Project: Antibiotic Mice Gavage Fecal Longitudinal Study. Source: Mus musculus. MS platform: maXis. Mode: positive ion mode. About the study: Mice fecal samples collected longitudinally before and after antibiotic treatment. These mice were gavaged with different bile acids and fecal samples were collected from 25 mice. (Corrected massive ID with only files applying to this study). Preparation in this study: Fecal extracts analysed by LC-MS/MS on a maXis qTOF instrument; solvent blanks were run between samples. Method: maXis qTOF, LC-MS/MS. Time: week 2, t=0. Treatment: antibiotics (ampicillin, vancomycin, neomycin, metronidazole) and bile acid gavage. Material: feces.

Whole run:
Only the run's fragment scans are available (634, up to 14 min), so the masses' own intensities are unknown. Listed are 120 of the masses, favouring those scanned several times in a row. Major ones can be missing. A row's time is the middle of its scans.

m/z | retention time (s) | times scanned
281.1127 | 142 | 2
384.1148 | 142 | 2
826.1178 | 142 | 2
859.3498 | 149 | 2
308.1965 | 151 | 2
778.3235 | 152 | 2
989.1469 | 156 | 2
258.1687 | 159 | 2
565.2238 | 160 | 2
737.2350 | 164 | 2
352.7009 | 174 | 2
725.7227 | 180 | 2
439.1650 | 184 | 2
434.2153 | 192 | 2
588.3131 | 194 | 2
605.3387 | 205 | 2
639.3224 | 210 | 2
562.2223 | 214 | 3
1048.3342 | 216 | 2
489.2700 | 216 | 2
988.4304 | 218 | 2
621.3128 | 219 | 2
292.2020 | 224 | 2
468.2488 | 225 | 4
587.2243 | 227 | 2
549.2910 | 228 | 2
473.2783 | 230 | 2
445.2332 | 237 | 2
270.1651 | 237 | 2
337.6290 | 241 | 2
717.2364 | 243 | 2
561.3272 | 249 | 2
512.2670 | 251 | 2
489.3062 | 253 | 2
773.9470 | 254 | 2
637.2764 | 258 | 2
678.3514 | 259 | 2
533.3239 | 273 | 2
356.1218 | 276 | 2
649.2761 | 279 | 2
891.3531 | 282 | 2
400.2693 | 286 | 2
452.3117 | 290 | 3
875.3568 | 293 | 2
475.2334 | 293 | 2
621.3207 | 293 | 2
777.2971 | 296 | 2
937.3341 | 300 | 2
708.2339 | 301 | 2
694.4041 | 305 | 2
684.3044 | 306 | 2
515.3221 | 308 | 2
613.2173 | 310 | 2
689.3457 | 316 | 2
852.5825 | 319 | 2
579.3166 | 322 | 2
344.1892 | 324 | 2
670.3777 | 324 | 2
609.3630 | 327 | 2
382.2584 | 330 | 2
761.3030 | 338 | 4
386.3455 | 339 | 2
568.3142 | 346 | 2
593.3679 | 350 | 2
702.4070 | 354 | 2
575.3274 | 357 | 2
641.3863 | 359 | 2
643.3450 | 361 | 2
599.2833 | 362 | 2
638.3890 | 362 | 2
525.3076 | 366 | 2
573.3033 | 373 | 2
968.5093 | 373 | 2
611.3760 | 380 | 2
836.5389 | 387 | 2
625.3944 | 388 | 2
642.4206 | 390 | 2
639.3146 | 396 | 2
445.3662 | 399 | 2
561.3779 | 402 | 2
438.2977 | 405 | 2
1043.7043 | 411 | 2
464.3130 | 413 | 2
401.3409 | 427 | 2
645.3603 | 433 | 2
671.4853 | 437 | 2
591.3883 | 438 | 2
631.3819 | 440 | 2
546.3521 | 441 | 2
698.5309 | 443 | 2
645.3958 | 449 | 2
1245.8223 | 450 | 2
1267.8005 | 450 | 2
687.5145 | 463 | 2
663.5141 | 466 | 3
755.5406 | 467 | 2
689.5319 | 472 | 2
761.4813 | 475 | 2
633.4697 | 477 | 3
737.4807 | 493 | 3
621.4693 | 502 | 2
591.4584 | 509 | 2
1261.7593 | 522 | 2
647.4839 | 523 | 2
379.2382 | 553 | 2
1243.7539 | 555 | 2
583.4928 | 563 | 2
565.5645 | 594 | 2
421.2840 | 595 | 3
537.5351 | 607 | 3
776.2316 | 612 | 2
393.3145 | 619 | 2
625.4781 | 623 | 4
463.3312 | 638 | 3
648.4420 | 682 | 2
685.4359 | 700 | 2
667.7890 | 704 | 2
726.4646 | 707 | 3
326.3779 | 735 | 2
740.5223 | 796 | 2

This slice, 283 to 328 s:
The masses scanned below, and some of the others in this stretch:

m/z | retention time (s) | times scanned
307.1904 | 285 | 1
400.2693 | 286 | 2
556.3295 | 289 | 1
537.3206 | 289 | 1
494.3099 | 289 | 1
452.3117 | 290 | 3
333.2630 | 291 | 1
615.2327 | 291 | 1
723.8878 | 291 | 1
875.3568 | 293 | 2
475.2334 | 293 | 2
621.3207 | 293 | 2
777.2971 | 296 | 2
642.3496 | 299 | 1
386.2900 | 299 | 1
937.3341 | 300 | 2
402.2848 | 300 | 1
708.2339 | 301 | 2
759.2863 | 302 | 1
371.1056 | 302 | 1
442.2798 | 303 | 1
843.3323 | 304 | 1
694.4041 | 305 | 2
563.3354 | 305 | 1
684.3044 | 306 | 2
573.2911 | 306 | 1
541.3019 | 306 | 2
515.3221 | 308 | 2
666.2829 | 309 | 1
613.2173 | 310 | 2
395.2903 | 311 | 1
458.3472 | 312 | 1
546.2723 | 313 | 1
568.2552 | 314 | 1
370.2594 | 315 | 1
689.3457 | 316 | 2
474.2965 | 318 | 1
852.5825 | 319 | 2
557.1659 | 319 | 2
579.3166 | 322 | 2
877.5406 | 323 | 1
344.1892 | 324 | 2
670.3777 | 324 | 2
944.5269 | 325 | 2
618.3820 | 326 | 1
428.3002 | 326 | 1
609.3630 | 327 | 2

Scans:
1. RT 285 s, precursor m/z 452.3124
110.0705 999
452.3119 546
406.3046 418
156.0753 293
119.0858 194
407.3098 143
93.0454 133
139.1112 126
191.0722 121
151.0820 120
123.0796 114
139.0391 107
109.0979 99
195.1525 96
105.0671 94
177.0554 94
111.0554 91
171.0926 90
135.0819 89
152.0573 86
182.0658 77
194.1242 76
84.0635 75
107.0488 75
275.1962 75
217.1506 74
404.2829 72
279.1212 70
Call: Tentative composition C24H42N3O5+.
Structure candidates for C24H41N3O5 [M+H]+, most likely first:
  O=C(O)CCCCCCCCCCCCCCCCC(=O)NC(Cc1cnc[nH]1)C(=O)O (in silico): 20%
  something else: 80%
Assigned peaks:
  452.3119 = C24H42N3O5+ (precursor)
  406.3046 = C23H40N3O3+ loss of CH2O2
  275.1962 = C13H27N2O4+
  191.0722 = C14H9N+•
  177.0554 = C10H9O3+
  171.0926 = C11H11N2+
  139.1112 = C9H15O+
  139.0391 = C7H7O3+
  123.0796 = C8H11O+
  119.0858 = C9H11+
  111.0554 = C5H7N2O+
  110.0705 = C5H8N3+
  107.0488 = C7H7O+
  93.0454 = C5H5N2+

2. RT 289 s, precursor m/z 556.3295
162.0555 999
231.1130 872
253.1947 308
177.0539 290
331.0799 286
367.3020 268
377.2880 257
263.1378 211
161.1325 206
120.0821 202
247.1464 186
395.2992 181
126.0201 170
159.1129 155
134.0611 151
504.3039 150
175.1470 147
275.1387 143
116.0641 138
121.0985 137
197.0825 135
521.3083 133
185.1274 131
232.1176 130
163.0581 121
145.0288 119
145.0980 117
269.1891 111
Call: C29H50NO7S+; most likely C29H49NO7S as [M+H]+. No structure assigned. Class: Steroids and steroid derivatives. A better scan would help confirm this.
Assigned peaks:
  367.3020 = C23H43OS+
  269.1891 = C19H25O+
  253.1947 = C19H25+
  197.0825 = C13H11NO+•
  177.0539 = C10H9O3+
  175.1470 = C13H19+
  162.0555 = C9H8NO2+
  161.1325 = C12H17+
  145.0288 = C9H5O2+

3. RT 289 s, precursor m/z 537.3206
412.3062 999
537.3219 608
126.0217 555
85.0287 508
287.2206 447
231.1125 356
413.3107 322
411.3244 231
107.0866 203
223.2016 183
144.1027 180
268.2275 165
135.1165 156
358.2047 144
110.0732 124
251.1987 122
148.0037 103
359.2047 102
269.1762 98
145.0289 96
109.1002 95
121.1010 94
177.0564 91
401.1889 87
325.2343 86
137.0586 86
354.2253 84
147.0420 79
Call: C25H49N2O8S+; most likely C25H48N2O8S as [M+H]+. No structure assigned.
Structure candidates for C25H48N2O8S [M+H]+, most likely first:
  C[N+](C)(C)CC(CC(=O)[O-])OC(=O)CCCCCCCCCCCCCCC(=O)NCCS(=O)(=O)O (in silico): 22%
  something else: 78%
Assigned peaks:
  537.3219 = C25H49N2O8S+ (precursor)
  412.3062 = C23H42NO5+
  358.2047 = C18H32NO4S+
  325.2343 = C14H33N2O6+
  287.2206 = C16H31O4+
  269.1762 = C15H25O4+
  268.2275 = C16H30NO2+
  231.1125 = C13H15N2O2+
  145.0289 = C9H5O2+
  144.1027 = C7H14NO2+
  137.0586 = C8H9O2+
  135.1165 = C10H15+
  126.0217 = C2H8NO3S+
  121.1010 = C9H13+
  109.1002 = C8H13+
  85.0287 = C4H5O2+

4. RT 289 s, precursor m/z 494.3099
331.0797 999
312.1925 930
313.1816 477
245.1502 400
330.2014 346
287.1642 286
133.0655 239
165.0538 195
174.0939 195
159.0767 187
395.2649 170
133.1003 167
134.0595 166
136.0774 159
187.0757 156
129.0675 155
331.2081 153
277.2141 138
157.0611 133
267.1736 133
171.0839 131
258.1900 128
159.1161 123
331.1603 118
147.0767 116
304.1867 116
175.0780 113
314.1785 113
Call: Tentative composition C27H44NO7+. A better scan would help confirm this. Some main peaks are unassigned, so the spectrum may be mixed.

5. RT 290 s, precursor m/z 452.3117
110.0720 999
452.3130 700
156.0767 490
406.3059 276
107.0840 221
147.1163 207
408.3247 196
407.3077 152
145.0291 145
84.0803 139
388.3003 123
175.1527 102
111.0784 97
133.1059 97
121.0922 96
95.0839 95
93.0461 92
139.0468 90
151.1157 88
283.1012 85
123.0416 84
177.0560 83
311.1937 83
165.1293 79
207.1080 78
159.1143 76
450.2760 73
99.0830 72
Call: C24H42N3O5+; most likely C24H41N3O5 as [M+H]+. No structure assigned.
Structure candidates for C24H41N3O5 [M+H]+, most likely first:
  O=C(O)CCCCCCCCCCCCCCCCC(=O)NC(Cc1cnc[nH]1)C(=O)O (in silico): 11%
  something else: 89%
Assigned peaks:
  452.3130 = C24H42N3O5+ (precursor)
  406.3059 = C23H40N3O3+ loss of CH2O2
  156.0767 = C6H10N3O2+
  147.1163 = C11H15+
  145.0291 = C9H5O2+
  110.0720 = C5H8N3+
  84.0803 = C5H10N+

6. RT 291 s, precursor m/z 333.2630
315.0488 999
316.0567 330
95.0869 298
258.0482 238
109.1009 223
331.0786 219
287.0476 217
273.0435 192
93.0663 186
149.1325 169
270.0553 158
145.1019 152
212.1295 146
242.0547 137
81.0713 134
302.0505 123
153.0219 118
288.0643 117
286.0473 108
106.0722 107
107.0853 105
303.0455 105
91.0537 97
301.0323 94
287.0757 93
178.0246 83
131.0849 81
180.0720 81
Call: The ion is C18H37O5+. A better scan would help confirm this. Some main peaks are unassigned, so the spectrum may be mixed.

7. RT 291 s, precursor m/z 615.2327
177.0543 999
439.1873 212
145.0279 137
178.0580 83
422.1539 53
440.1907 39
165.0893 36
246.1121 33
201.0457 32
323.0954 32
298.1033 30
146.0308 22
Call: Tentative composition C34H35N2O9+.
Assigned peaks:
  439.1873 = C24H27N2O6+
  422.1539 = C31H20NO+
  177.0543 = C10H9O3+
  145.0279 = C9H5O2+

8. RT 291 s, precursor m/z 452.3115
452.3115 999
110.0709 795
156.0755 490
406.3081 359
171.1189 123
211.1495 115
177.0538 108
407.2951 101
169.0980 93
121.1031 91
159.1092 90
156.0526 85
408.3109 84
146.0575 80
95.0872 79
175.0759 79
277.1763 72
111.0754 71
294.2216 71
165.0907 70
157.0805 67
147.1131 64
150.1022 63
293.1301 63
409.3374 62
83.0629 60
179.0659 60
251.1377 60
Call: C24H42N3O5+; most likely C24H41N3O5 as [M+H]+. No structure assigned.
Structure candidates for C24H41N3O5 [M+H]+, most likely first:
  O=C(O)CCCCCCCCCCCCCCCCC(=O)NC(Cc1cnc[nH]1)C(=O)O (in silico): 11%
  something else: 89%
Assigned peaks:
  452.3115 = C24H42N3O5+ (precursor)
  406.3081 = C23H40N3O3+ loss of CH2O2
  294.2216 = C21H28N+
  277.1763 = C12H25N2O5+
  251.1377 = C13H19N2O3+
  179.0659 = C5H11N2O5+
  177.0538 = C10H9O3+
  175.0759 = C11H11O2+
  169.0980 = C8H13N2O2+
  165.0907 = C10H13O2+
  156.0526 = C6H8N2O3+•
  150.1022 = C8H12N3+
  147.1131 = C6H15N2O2+
  110.0709 = C5H8N3+

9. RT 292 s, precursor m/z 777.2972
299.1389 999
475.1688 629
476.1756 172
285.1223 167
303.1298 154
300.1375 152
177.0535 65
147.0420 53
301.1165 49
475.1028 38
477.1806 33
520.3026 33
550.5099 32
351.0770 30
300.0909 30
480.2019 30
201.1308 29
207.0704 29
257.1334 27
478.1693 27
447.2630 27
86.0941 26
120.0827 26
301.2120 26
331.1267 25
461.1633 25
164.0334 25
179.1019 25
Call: C39H45N4O13+; most likely C39H44N4O13 as [M+H]+. No structure assigned.
Assigned peaks:
  476.1756 = C20H30NO12+
  301.1165 = C16H17N2O4+
  300.1375 = C21H18NO+
  299.1389 = C17H19N2O3+
  285.1223 = C16H17N2O3+

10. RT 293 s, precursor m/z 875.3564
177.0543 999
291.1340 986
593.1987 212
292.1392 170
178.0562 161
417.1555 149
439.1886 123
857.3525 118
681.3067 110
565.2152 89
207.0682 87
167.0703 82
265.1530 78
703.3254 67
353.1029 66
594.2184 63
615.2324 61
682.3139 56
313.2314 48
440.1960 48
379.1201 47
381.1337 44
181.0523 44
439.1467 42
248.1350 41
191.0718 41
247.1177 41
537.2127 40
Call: Tentative composition C46H55N2O15+.
Assigned peaks:
  857.3525 = C46H53N2O14+ loss of H2O
  682.3139 = C44H44NO6+
  681.3067 = C41H45O9+
  615.2324 = C34H35N2O9+
  594.2184 = C28H36NO13+
  417.1555 = C22H25O8+
  379.1201 = C10H23N2O13+
  291.1340 = C15H19N2O4+
  265.1530 = C14H21N2O3+
  247.1177 = C11H19O6+
  177.0543 = C10H9O3+
  167.0703 = C9H11O3+

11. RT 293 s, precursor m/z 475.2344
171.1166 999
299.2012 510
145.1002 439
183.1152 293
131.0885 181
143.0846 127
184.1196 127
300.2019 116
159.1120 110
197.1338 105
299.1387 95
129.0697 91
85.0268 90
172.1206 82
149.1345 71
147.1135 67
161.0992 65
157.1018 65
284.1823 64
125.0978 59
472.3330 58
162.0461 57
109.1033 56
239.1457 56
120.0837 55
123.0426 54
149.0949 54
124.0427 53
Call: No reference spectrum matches. No formula scored well. Precursor loses C6H8O6 to 299.2012. Low-mass fragments fit 171.1166 C13H15+, 157.1018 C12H13+, 129.0697 C10H9+.

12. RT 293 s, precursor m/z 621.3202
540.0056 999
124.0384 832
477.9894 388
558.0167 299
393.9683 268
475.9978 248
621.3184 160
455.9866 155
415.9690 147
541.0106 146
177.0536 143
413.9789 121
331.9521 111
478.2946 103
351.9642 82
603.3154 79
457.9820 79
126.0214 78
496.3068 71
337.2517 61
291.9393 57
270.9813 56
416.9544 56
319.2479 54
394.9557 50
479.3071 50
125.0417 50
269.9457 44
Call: Tentative composition C29H45N6O9+. A better scan would help confirm this. Some main peaks are unassigned, so the spectrum may be mixed.

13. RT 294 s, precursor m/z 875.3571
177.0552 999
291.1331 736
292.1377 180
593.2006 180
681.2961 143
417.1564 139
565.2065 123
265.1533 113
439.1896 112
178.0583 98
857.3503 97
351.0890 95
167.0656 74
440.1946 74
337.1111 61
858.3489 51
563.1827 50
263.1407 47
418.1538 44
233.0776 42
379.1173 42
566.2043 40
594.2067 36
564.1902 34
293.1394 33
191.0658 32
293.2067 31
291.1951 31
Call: Tentative composition C46H55N2O15+.
Assigned peaks:
  857.3503 = C46H53N2O14+ loss of H2O
  681.2961 = C43H41N2O6+
  565.2065 = C31H33O10+
  563.1827 = C33H27N2O7+
  418.1538 = C14H28NO13+
  351.0890 = C8H19N2O13+
  337.1111 = C13H21O10+
  291.1331 = C15H19N2O4+
  265.1533 = C14H21N2O3+
  233.0776 = C8H13N2O6+
  177.0552 = C10H9O3+
  167.0656 = C4H11N2O5+

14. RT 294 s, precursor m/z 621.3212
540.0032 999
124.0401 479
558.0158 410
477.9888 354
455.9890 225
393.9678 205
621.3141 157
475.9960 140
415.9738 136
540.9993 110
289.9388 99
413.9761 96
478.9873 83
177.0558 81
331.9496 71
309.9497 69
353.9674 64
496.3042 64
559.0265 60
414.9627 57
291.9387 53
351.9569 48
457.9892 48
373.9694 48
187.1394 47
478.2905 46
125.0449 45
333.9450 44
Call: Tentative composition C29H45N6O9+. A better scan would help confirm this. Some main peaks are unassigned, so the spectrum may be mixed.

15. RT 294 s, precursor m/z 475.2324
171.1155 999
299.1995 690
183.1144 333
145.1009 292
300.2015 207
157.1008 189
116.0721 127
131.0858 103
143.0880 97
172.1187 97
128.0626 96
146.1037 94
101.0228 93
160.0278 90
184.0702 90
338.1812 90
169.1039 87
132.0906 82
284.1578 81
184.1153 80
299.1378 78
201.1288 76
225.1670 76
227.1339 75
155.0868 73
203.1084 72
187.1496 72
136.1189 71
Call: The ion is C26H35O8+. A better scan would help confirm this.

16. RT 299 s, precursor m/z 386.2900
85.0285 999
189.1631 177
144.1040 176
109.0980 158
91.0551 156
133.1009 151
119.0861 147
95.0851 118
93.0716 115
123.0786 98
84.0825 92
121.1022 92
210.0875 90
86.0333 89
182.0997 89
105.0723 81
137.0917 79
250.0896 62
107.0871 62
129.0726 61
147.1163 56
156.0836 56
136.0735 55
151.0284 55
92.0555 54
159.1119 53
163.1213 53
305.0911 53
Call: Tentative composition C21H40NO5+.
Assigned peaks:
  189.1631 = C14H21+
  147.1163 = C11H15+
  133.1009 = C10H13+
  119.0861 = C9H11+
  95.0851 = C7H11+
  91.0551 = C7H7+
  85.0285 = C4H5O2+

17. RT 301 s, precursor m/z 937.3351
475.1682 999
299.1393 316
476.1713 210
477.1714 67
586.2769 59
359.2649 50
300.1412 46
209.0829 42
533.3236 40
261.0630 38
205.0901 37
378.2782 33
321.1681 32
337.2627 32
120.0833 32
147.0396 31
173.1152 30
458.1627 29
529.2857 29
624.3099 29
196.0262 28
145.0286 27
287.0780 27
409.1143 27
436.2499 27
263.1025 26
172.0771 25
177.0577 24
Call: [M+H]+ of C45H52N4O18; a weak lead is Bilirubin diglucuronide, C=CC1=C(C)C(=Cc2[nH]c(Cc3[nH]c(C=C4NC(=O)C(C)=C4C=C)c(C)c3CCC(=O)OC3OC(C(=O)O)C(O)C(O)C3O)c(CCC(=O)OC3OC(C(=O)O)C(O)C(O)C3O)c2C)NC1=O or something close to it.
Structure candidates for C45H52N4O18 [M+H]+, most likely first:
  Bilirubin diglucuronide, C=CC1=C(C)C(=Cc2[nH]c(Cc3[nH]c(C=C4NC(=O)C(C)=C4C=C)c(C)c3CCC(=O)OC3OC(C(=O)O)C(O)C(O)C3O)c(CCC(=O)OC3OC(C(=O)O)C(O)C(O)C3O)c2C)NC1=O: 30%
  C=CC1=C(C)C(OC(=O)C2OC(O)C(O)C(O)C2O)=NC1=Cc1[nH]c(Cc2[nH]c(C=C3N=C(OC(=O)C4OC(O)C(O)C(O)C4O)C(C=C)=C3C)c(C)c2CCC(=O)O)c(CCC(=O)O)c1C: 4%
  something else: 66%
Assigned peaks:
  359.2649 = C17H35N4O4+
  299.1393 = C17H19N2O3+
  209.0829 = C12H9N4+

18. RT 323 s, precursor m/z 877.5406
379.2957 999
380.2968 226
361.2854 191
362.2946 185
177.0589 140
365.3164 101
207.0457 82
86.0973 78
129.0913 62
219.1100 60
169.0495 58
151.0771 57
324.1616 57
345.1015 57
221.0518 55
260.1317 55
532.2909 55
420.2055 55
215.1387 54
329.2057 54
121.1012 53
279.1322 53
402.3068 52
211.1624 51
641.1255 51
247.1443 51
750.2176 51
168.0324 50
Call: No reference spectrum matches. No formula scored well. Low-mass fragments fit 129.0913 C7H13O2+, 121.1012 C9H13+, 86.0973 C5H12N+.

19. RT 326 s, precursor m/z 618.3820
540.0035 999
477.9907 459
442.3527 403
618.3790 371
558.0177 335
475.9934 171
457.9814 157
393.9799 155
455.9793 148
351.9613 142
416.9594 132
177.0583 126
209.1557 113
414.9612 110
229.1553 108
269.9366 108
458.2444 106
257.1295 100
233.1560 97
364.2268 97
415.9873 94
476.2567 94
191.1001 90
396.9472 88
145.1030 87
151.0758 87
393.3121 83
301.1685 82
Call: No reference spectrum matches. No formula scored well. Precursor loses C6H8O6 to 442.3527.

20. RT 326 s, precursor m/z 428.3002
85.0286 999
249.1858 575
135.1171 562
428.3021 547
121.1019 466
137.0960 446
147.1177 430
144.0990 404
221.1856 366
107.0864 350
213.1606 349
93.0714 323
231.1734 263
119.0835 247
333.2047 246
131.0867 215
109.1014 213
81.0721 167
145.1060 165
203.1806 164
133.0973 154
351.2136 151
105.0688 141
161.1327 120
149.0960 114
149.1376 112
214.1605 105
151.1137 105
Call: The ion is C23H42NO6+. Class: Fatty Acyls.
Assigned peaks:
  428.3021 = C23H42NO6+ (precursor)
  333.2047 = C20H29O4+
  249.1858 = C16H25O2+
  231.1734 = C16H23O+
  203.1806 = C15H23+
  161.1327 = C12H17+
  149.0960 = C10H13O+
  147.1177 = C11H15+
  137.0960 = C9H13O+
  135.1171 = C10H15+
  121.1019 = C9H13+
  109.1014 = C8H13+
  107.0864 = C8H11+
  85.0286 = C4H5O2+

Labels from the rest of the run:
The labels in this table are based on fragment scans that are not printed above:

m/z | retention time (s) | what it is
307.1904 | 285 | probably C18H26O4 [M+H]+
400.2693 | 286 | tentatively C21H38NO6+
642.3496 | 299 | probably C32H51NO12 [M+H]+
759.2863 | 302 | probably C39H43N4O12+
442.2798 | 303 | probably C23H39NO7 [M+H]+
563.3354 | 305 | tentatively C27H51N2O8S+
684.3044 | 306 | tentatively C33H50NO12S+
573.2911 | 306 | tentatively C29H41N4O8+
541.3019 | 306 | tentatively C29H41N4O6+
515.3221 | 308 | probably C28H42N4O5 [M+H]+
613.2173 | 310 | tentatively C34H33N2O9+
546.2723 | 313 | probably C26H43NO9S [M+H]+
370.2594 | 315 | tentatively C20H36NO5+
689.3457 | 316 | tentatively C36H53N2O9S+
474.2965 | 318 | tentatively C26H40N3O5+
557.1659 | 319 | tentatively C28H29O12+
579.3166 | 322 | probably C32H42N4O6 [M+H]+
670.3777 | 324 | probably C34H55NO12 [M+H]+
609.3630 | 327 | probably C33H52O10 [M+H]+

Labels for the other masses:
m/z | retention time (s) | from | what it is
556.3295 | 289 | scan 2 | probably C29H49NO7S [M+H]+
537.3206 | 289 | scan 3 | probably C25H48N2O8S [M+H]+
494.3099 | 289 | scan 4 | tentatively C27H44NO7+ (the spectrum may be mixed)
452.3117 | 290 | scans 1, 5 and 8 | probably C24H41N3O5 [M+H]+
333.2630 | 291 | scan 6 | probably C18H37O5+ (the spectrum may be mixed)
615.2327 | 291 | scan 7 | tentatively C34H35N2O9+
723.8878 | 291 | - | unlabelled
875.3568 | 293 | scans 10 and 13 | tentatively C46H55N2O15+
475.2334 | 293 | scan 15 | probably C26H35O8+
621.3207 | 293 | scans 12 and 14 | tentatively C29H45N6O9+ (the spectrum may be mixed)
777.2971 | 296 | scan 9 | probably C39H44N4O13 [M+H]+
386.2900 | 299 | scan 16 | tentatively C21H40NO5+
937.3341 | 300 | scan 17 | tentatively Bilirubin diglucuronide or an isomer, C45H52N4O18 [M+H]+
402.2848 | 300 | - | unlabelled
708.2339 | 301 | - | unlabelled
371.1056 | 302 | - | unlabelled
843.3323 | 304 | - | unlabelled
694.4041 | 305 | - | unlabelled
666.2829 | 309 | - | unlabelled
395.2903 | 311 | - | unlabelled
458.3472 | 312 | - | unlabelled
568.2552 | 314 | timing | probably [M+Na]+ of the molecule that gives 546.2723 (C26H43NO9S)
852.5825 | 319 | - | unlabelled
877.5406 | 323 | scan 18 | unlabelled
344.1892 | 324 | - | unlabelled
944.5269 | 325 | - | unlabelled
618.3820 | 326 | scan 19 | unlabelled
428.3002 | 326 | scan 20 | C23H42NO6+

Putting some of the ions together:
- At 313 s, 2 masses probably come from one molecule, C26H43NO9S: 546.2723 [M+H]+ and 568.2552 [M+Na]+.